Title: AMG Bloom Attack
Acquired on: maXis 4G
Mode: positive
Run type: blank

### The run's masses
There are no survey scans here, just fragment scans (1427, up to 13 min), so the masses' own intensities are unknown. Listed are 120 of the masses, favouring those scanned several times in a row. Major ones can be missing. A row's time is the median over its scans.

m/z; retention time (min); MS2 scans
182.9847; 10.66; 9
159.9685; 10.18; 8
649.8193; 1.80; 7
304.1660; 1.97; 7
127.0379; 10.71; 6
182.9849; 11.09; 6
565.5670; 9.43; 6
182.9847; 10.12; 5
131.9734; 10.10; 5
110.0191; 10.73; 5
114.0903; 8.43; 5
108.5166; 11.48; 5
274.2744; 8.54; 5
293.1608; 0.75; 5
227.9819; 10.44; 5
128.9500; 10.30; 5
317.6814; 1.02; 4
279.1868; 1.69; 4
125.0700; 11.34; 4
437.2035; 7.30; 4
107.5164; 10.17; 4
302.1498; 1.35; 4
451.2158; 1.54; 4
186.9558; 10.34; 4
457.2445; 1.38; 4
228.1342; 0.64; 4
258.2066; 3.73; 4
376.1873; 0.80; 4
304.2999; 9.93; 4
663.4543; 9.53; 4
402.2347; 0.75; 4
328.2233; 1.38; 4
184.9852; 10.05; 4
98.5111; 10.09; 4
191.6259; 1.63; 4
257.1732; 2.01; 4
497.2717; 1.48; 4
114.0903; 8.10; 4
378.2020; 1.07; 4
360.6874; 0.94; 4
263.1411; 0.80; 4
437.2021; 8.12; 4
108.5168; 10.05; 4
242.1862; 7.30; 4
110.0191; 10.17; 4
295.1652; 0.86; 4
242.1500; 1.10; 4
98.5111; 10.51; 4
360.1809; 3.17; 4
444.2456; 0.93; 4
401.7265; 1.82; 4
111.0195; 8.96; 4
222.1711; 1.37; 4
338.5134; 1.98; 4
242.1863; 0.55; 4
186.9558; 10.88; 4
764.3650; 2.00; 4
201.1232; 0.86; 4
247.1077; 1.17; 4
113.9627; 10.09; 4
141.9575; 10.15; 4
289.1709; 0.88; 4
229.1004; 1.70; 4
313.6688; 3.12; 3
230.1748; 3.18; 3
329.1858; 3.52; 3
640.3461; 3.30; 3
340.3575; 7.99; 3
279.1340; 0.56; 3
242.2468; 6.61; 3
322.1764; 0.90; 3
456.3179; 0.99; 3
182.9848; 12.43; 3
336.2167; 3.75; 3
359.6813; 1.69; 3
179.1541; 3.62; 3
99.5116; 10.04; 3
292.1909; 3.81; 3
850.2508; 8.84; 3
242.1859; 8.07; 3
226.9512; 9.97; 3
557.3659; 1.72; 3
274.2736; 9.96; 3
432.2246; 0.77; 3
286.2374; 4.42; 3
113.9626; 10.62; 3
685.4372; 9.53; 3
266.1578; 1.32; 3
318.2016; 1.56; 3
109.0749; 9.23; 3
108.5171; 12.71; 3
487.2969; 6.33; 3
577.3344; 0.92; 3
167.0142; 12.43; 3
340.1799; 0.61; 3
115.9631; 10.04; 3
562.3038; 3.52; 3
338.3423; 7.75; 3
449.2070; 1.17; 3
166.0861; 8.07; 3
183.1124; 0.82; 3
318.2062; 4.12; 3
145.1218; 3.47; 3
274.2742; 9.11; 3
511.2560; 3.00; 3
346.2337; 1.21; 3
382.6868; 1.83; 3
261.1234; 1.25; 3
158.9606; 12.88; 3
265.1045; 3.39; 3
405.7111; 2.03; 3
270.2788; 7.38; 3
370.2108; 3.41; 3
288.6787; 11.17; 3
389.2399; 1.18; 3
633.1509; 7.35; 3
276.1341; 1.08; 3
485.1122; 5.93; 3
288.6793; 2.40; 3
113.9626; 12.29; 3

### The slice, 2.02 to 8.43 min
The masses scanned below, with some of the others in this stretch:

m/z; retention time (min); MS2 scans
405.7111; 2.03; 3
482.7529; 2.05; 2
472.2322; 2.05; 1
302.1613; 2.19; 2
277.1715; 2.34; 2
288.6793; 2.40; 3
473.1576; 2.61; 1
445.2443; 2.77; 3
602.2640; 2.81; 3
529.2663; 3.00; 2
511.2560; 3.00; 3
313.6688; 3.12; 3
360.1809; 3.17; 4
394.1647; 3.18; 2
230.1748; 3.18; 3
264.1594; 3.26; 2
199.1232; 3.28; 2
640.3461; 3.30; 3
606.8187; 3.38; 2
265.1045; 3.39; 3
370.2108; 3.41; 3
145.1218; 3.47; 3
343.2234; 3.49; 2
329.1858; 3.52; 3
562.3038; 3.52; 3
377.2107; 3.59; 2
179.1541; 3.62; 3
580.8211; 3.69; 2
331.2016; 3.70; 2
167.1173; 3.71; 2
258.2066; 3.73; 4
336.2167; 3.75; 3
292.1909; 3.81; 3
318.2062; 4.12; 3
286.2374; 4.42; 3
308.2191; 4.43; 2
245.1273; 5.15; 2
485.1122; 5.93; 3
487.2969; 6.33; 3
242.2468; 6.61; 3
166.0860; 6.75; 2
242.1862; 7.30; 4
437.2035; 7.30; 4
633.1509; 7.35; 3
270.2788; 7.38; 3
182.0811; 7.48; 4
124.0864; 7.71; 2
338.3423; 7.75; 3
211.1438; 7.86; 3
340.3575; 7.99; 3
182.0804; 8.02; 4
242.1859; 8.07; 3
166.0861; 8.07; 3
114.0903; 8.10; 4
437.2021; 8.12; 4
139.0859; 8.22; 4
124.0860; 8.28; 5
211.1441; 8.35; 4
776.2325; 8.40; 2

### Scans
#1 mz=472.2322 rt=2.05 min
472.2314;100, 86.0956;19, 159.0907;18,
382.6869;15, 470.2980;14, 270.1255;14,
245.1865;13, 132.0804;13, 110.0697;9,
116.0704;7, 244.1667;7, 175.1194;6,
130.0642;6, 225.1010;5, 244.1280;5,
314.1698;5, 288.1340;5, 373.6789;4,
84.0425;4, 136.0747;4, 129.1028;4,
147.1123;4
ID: Likely formula C22H29N7O5 ([M+H]+, ion C22H30N7O5+). This scan alone may not settle the call.
Structure candidates for C22H29N7O5 [M+H]+, most likely first: 33% NC(N)=NCCCC(NC(=O)C(Cc1c[nH]c2ccccc12)NC(=O)C1CCC(=O)N1)C(=O)O; 67% not listed

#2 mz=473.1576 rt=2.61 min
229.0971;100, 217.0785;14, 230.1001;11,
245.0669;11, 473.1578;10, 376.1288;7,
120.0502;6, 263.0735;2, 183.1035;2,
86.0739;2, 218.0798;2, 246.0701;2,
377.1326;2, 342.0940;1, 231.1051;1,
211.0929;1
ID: No confident match or formula.

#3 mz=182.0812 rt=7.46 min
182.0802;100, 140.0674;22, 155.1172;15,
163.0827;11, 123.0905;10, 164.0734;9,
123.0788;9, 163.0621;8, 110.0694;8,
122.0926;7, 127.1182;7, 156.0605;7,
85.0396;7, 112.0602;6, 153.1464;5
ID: Best ion formula, uncertain: C9H12NO3+.

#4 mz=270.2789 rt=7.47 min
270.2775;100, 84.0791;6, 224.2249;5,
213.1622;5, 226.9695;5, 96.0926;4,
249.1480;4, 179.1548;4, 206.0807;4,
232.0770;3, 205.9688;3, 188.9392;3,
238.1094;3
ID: Ion formula C17H36NO+; adduct and structure open. This scan alone may not settle the call.

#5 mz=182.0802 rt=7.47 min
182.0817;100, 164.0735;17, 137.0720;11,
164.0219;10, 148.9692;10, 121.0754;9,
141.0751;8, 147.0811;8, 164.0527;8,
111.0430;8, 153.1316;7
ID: Ion formula C9H12NO3+; adduct and structure open. This scan alone may not settle the call.

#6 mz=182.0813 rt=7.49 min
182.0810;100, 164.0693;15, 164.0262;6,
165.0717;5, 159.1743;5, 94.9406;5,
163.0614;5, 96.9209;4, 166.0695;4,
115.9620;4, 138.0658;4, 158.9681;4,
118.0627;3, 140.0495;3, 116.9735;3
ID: Neutral losses: H2O to 164.0693. Likely formula C9H11NO3 ([M+H]+, ion C9H12NO3+).

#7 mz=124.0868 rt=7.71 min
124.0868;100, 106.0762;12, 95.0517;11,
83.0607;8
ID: Best ion formula, uncertain: C6H10N3+.

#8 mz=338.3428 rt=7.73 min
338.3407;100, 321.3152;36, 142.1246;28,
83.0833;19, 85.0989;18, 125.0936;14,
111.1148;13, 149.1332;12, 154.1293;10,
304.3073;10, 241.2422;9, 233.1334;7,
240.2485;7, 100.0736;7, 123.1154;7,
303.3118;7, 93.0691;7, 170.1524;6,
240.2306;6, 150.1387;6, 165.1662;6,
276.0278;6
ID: Neutral losses: NH3 to 321.3152. A weak lead: FA 22:1 amide, C22H43NO, [M+H]+.

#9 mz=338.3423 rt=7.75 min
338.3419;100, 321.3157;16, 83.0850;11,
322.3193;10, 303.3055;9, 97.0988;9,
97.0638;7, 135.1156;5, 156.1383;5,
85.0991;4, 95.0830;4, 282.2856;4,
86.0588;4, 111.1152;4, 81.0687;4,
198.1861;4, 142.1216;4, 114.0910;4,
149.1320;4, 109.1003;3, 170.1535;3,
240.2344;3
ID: Neutral losses: NH3 to 321.3157. Ion formula C22H44NO+; adduct and structure open.

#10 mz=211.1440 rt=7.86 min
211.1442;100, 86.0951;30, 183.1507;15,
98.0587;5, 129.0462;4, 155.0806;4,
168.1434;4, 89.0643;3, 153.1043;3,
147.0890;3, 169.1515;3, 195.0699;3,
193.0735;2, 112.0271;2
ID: Neutral losses: C4H8 to 155.0806. Likely formula C11H18N2O2 ([M+H]+, ion C11H19N2O2+). Likely class: Carboxylic acids and derivatives.
Structure candidates for C11H18N2O2 [M+H]+, most likely first: 21% Cyclo(proline-leucine), CC(C)CC1NC(=O)C2CCCN2C1=O; 79% not listed

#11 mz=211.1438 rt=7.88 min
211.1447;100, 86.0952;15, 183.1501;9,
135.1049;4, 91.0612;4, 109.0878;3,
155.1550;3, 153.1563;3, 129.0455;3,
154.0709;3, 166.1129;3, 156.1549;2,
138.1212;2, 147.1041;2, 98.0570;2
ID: Likely formula C11H18N2O2 ([M+H]+, ion C11H19N2O2+).

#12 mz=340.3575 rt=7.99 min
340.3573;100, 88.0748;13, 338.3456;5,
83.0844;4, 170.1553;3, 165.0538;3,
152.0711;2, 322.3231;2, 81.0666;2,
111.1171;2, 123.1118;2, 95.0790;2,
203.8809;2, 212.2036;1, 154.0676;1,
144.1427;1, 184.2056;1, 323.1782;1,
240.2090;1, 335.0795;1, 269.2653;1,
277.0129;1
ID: Likely formula C22H45NO ([M+H]+, ion C22H46NO+).

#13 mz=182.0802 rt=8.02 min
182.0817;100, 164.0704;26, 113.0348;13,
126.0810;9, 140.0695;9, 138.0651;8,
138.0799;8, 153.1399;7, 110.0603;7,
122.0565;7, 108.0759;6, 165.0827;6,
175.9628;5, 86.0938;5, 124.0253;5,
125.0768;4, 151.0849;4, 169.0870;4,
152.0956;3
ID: Neutral losses: C2H2O to 140.0695. Best ion formula, uncertain: C9H12NO3+. This scan alone may not settle the call.

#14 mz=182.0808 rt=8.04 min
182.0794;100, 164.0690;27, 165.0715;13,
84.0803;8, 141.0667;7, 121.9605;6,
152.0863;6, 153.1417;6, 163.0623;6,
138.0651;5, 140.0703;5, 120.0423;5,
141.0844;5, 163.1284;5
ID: Neutral losses: H2O to 164.0690, C2H2O to 140.0703. Best ion formula, uncertain: C9H12NO3+. This scan alone may not settle the call.

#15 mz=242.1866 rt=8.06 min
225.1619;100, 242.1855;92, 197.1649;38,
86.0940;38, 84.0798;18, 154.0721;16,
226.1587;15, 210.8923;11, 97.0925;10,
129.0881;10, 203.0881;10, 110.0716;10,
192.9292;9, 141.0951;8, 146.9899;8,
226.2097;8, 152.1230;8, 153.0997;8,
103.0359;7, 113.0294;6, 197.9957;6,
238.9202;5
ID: Neutral losses: CH3NO to 197.1649. Best ion formula, uncertain: C12H24N3O2+. This scan alone may not settle the call.

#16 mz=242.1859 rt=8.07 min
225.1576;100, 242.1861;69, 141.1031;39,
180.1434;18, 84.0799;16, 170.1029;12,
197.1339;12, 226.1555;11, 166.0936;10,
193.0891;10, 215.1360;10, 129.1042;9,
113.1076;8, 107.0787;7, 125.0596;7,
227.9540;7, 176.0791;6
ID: Neutral losses: NH3 to 225.1576. Best ion formula, uncertain: C12H24N3O2+.

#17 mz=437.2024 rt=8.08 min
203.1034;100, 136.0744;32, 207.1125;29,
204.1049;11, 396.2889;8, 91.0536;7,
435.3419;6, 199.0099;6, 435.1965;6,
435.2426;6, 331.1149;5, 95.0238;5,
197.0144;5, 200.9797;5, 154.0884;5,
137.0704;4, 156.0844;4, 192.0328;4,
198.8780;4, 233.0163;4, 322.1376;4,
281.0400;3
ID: Likely formula C20H28N4O7 ([M+H]+, ion C20H29N4O7+).
Structure candidates for C20H28N4O7 [M+H]+, most likely first: 21% CC(N)C(=O)NC(Cc1ccc(O)cc1)C(=O)N1CCCC1C(=O)NC(CO)C(=O)O (in silico); 79% not listed

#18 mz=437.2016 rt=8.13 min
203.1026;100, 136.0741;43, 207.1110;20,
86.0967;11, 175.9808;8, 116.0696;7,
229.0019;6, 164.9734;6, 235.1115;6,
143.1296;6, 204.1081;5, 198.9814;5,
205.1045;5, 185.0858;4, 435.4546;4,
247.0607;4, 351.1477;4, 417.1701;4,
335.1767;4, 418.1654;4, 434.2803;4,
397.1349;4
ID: Likely formula C20H28N4O7 ([M+H]+, ion C20H29N4O7+).
Structure candidates for C20H28N4O7 [M+H]+, most likely first: 21% CC(N)C(=O)NC(Cc1ccc(O)cc1)C(=O)N1CCCC1C(=O)NC(CO)C(=O)O (in silico); 79% not listed

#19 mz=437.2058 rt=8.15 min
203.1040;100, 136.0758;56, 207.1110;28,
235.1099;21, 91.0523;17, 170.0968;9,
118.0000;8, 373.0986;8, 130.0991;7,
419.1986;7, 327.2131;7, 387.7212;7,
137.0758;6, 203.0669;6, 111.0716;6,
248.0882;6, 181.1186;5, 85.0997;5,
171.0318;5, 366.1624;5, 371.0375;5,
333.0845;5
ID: Likely formula C20H28N4O7 ([M+H]+, ion C20H29N4O7+). This scan alone may not settle the call.
Structure candidates for C20H28N4O7 [M+H]+, most likely first: 17% CC(N)C(=O)NC(Cc1ccc(O)cc1)C(=O)N1CCCC1C(=O)NC(CO)C(=O)O (in silico); 83% not listed

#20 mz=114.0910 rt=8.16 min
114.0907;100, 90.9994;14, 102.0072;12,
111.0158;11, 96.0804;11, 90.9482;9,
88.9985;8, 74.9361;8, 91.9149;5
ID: Neutral losses: H2O to 96.0804. Likely formula C6H11NO ([M+H]+, ion C6H12NO+).

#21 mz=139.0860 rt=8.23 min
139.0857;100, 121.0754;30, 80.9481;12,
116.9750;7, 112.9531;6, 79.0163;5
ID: Neutral losses: H2O to 121.0754. Likely formula C7H10N2O ([M+H]+, ion C7H11N2O+).
Structure candidates for C7H10N2O [M+H]+, most likely first: 15% 6-methyl-6,7-dihydro-5H-pyrrolo[1,2-a]imidazol-7-ol, CC1Cn2ccnc2C1O; 5% (5-cyclopropyl-1H-imidazol-2-yl)methanol, OCc1ncc(C2CC2)[nH]1; 80% not listed

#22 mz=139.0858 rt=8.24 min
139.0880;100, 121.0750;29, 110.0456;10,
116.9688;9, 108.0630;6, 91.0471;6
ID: Neutral losses: H2O to 121.0750. By mass alone: 121.0750 C7H9N2+.

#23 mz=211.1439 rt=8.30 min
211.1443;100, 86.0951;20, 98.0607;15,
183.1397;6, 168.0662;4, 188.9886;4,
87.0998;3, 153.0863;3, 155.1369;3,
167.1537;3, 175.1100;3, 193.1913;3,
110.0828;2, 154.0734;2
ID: Neutral losses: CO2 to 167.1537. Likely formula C11H18N2O2 ([M+H]+, ion C11H19N2O2+).

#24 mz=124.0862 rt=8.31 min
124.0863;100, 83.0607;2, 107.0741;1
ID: Best ion formula, uncertain: C6H10N3+. This scan alone may not settle the call.

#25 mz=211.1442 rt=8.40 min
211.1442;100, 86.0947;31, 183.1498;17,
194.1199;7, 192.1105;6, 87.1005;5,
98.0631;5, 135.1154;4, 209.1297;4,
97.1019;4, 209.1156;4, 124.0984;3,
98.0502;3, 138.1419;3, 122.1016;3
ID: Ion formula C11H19N2O2+; adduct and structure open.

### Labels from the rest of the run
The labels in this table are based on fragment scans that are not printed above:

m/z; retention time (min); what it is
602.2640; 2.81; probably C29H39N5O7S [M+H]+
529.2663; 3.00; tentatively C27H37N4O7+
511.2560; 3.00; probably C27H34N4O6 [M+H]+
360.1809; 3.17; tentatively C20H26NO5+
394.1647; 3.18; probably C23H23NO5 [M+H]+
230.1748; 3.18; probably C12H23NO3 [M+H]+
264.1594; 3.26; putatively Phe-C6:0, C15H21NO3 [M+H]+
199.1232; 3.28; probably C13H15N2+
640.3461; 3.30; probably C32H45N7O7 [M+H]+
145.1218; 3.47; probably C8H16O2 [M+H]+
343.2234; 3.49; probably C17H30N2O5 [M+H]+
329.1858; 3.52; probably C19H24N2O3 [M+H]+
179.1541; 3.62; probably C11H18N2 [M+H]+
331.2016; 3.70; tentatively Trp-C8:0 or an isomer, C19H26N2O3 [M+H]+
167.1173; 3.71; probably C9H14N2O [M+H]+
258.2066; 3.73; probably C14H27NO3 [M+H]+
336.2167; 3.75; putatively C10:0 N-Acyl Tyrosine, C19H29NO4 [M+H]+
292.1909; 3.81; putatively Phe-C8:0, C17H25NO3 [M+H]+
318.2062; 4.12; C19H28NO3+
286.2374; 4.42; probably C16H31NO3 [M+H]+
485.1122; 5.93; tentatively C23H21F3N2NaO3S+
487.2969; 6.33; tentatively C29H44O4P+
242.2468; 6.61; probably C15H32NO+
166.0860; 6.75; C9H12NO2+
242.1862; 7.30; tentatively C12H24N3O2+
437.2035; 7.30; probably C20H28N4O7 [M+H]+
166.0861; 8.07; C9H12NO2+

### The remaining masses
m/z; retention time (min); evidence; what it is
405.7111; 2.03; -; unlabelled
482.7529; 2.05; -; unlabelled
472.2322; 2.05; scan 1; probably C22H29N7O5 [M+H]+
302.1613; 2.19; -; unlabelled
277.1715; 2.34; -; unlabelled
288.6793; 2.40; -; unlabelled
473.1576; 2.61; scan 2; unlabelled
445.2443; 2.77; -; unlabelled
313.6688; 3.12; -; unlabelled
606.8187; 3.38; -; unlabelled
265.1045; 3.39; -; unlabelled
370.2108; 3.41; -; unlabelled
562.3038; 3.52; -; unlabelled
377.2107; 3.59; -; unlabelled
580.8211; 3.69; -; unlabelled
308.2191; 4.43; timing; probably [M+Na]+ of the molecule that gives 286.2374 (C16H31NO3)
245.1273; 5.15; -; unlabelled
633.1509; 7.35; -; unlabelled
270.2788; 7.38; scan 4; probably C17H36NO+
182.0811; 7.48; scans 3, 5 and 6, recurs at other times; probably C9H11NO3 [M+H]+ (perhaps background, or a peak's tail)
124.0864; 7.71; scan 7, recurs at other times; tentatively C6H10N3+ (perhaps background, or a peak's tail)
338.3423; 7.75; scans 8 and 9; tentatively FA 22:1 amide, C22H43NO [M+H]+, usually a lab contaminant
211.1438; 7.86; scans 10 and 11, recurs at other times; probably C11H18N2O2 [M+H]+ (perhaps background, or a peak's tail)
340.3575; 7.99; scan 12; probably C22H45NO [M+H]+
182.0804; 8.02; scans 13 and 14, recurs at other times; tentatively C9H12NO3+ (perhaps background, or a peak's tail)
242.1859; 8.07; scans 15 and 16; tentatively C12H24N3O2+
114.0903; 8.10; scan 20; probably C6H11NO [M+H]+
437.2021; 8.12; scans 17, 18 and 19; probably C20H28N4O7 [M+H]+
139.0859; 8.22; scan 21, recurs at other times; probably C7H10N2O [M+H]+ (perhaps background, or a peak's tail)
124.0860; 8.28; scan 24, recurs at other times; tentatively C6H10N3+ (perhaps background, or a peak's tail)
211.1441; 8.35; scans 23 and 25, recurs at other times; probably C11H18N2O2 [M+H]+ (perhaps background, or a peak's tail)
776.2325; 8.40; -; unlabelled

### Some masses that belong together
- At 4.42 min, 2 masses probably come from one molecule, C16H31NO3: 286.2374 [M+H]+ and 308.2191 [M+Na]+.